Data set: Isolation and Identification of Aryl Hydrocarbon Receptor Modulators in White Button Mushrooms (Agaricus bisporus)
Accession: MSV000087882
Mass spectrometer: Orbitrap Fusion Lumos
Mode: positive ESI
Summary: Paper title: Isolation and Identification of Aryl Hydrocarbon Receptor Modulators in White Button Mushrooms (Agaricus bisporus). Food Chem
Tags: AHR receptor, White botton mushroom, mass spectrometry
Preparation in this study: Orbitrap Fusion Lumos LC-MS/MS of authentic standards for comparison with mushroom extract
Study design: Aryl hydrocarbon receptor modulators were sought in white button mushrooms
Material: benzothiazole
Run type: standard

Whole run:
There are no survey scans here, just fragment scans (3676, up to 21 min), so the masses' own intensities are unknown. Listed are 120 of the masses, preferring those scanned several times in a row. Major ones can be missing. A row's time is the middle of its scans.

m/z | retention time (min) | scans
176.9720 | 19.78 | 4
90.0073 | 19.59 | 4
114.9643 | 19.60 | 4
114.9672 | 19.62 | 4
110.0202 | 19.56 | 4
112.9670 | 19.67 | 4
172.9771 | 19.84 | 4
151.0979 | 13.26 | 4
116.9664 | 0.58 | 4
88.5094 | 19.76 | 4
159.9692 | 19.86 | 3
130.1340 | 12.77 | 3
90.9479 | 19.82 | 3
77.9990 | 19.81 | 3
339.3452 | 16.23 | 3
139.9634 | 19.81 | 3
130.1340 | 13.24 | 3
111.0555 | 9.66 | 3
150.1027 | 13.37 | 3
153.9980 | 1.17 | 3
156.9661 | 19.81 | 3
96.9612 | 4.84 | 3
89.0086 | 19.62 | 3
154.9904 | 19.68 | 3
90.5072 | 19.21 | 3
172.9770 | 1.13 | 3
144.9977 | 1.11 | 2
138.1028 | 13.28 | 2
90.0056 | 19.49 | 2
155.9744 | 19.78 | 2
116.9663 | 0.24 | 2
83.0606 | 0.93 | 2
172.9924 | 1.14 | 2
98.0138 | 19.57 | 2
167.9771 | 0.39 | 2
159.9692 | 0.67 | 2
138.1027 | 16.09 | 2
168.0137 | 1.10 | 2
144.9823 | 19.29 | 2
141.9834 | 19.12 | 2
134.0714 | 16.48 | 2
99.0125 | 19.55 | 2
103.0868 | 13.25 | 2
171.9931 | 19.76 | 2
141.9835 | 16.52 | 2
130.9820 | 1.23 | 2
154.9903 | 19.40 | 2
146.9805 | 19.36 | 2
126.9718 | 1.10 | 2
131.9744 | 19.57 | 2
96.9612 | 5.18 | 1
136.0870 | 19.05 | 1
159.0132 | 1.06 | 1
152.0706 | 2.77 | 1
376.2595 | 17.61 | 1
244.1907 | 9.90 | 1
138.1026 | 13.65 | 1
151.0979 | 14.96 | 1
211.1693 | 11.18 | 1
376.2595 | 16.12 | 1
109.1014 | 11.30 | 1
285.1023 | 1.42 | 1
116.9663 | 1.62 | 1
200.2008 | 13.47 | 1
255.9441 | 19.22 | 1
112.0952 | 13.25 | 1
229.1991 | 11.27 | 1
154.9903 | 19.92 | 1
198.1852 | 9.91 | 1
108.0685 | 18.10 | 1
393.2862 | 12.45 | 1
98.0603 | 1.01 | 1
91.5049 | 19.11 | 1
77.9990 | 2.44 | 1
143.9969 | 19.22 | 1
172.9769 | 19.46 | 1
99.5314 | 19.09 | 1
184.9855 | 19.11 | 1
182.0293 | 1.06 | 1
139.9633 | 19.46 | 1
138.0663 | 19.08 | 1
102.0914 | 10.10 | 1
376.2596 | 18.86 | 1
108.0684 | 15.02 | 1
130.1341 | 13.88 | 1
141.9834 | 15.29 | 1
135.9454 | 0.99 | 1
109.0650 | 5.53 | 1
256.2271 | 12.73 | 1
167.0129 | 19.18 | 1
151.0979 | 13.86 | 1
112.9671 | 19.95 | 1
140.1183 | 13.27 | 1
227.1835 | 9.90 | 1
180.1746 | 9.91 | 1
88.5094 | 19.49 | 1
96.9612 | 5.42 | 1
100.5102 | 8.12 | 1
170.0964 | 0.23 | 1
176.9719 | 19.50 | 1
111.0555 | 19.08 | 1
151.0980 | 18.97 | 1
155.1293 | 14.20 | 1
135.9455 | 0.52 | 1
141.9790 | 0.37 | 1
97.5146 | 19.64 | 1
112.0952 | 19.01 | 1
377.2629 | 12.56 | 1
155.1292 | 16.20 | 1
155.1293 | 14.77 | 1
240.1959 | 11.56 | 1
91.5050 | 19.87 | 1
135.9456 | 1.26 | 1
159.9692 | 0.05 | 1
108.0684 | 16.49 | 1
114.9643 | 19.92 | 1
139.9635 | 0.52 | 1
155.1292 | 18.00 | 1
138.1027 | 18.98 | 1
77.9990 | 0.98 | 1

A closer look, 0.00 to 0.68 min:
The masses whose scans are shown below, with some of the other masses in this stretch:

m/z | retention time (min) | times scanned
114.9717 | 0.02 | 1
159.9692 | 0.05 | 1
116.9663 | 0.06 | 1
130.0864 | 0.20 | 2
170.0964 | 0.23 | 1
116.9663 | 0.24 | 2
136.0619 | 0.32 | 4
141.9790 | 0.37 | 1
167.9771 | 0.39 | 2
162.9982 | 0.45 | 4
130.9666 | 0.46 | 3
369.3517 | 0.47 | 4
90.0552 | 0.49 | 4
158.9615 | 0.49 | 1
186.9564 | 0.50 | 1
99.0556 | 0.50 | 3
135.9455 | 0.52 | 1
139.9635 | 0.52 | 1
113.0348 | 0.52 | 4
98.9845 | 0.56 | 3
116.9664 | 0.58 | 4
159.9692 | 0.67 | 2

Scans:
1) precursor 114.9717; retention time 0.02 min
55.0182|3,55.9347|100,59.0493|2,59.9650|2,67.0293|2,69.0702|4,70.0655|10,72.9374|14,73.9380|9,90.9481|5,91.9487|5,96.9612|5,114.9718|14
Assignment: Likely inorganic or metal-containing ion. (p = 0.80)

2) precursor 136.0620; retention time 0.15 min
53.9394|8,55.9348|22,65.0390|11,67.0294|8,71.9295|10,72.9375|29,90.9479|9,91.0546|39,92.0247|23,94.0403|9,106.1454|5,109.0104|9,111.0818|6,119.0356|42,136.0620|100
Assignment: Fragments: 119.0356 C5H3N4+, 94.0403 C4H4N3+, 92.0247 C4H2N3+, 67.0294 C3H3N2+. Ion formula C5H6N5+; adduct and structure open.

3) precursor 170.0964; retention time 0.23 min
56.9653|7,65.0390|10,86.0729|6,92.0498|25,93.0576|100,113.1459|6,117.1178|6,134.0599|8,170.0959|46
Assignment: Ion formula C12H12N+; adduct and structure open. (p = 1.00) Likely class: Benzene and substituted derivatives.

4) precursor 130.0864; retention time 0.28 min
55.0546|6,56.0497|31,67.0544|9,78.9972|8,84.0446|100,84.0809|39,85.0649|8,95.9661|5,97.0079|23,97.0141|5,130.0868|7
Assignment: Ion formula C6H12NO2+; adduct and structure open. (p = 1.00).
Possible structures for C6H11NO2 [M+H]+ (probability):
- 0.14 Pipecolic acid, O=C(O)C1CCCCN1
- 0.04 2-iminohexanoic acid, CCCCC(=N)C(=O)O
- 0.03 2-imino-3-methylpentanoic acid, CCC(C)C(=N)C(=O)O
- 0.79 none of these

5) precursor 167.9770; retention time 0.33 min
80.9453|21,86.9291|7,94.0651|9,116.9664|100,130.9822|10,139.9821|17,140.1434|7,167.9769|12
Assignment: Likely inorganic or metal-containing ion. (p = 0.80)

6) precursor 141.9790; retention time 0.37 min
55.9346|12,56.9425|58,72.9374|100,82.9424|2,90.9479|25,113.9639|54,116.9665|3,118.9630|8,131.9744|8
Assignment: Likely inorganic or metal-containing ion. (p = 0.80)

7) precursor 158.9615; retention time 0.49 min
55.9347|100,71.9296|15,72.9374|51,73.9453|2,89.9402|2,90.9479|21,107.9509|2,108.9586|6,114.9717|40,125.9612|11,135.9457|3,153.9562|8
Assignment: Likely salt cluster ion. (p = 0.80)

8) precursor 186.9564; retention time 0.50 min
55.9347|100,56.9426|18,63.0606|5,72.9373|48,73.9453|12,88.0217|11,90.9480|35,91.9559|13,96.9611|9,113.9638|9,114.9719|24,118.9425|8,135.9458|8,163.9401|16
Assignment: Likely inorganic or metal-containing ion. (p = 0.80)

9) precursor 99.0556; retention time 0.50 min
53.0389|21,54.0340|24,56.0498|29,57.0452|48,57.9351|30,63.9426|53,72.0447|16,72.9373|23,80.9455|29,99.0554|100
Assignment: Peaks explained: 72.0447 C3H6NO+, 57.0452 C2H5N2+, 56.0498 C3H6N+, 54.0340 C3H4N+. Ion formula probably C4H7N2O+.

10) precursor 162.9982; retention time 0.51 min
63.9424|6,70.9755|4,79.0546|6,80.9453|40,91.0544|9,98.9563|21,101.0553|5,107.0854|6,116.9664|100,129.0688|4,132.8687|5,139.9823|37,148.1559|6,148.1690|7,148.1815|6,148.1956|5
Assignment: Likely inorganic or metal-containing ion. (p = 0.80)

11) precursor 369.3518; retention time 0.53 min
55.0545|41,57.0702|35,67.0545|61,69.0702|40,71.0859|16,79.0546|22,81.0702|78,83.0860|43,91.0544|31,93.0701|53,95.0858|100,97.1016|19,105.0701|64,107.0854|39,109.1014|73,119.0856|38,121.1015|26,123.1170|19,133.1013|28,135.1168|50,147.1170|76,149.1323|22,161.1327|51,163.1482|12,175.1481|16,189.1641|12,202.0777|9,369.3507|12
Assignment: Ion formula C27H45+; adduct and structure open. (p = 1.00) Likely class: Steroids and steroid derivatives.

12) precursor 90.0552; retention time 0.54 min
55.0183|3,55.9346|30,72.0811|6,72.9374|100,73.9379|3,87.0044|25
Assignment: Ion formula probably C3H8NO2+. Some main peaks are unassigned, so the spectrum may be mixed.

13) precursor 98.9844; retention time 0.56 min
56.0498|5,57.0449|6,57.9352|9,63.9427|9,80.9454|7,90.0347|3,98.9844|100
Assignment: Likely inorganic or metal-containing ion. (p = 0.80)

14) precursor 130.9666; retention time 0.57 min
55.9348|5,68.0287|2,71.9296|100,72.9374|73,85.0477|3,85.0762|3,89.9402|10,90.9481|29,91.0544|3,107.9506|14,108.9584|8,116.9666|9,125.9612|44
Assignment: Likely inorganic or metal-containing ion. (p = 0.80)

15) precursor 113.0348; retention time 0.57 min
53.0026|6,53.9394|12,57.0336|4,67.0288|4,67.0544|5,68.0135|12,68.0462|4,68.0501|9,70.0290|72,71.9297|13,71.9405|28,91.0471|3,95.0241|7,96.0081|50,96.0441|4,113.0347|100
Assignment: Likely Uracil, O=c1cc[nH]c(=O)[nH]1 (C4H4N2O2, [M+H]+). (p = 0.71). Likely class: Diazines.
Possible structures for C4H4N2O2 [M+H]+ (probability):
- 0.71 Uracil, O=c1cc[nH]c(=O)[nH]1
- 0.04 4-iminooxazin-3-one, N=c1cco[nH]c1=O
- 0.25 none of these

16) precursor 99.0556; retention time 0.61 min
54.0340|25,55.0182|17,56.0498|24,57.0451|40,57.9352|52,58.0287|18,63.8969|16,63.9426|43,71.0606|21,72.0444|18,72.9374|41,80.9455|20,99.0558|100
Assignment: Ion formula probably C4H7N2O+.

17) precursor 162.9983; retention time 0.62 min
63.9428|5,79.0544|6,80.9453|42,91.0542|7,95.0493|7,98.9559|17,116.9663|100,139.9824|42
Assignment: Likely inorganic or metal-containing ion. (p = 0.80)

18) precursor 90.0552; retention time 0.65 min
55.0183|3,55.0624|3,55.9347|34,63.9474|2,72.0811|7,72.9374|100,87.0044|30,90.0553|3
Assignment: Ion formula probably C3H8NO2+. Some main peaks are unassigned, so the spectrum may be mixed.

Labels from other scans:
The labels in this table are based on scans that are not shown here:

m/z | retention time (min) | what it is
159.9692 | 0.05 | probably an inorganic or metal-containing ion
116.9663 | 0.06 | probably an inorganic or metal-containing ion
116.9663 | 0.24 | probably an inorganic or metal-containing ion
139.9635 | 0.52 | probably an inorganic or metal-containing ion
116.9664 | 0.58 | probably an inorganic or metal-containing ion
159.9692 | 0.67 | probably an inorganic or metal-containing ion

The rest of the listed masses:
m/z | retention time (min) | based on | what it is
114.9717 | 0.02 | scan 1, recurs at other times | probably an inorganic or metal-containing ion (perhaps background, or a peak's tail)
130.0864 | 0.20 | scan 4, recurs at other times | C6H12NO2+ (perhaps background, or a peak's tail)
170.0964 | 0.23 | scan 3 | C12H12N+
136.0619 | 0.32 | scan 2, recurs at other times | probably C5H6N5+ (perhaps background, or a peak's tail)
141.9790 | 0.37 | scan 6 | probably an inorganic or metal-containing ion
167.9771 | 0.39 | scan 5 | probably an inorganic or metal-containing ion
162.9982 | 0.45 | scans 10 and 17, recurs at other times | probably an inorganic or metal-containing ion (perhaps background, or a peak's tail)
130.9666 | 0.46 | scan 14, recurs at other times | probably an inorganic or metal-containing ion (perhaps background, or a peak's tail)
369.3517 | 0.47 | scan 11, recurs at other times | C27H45+ (perhaps background, or a peak's tail)
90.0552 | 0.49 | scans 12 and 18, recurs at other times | tentatively C3H8NO2+ (the spectrum may be mixed) (perhaps background, or a peak's tail)
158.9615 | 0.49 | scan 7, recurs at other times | probably a salt cluster ion (perhaps background, or a peak's tail)
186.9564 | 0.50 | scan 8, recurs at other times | probably an inorganic or metal-containing ion (perhaps background, or a peak's tail)
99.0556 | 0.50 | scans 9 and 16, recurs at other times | tentatively C4H7N2O+ (perhaps background, or a peak's tail)
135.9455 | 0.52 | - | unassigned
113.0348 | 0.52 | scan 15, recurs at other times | likely Uracil, C4H4N2O2 [M+H]+ (perhaps background, or a peak's tail)
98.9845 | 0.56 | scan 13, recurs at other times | probably an inorganic or metal-containing ion (perhaps background, or a peak's tail)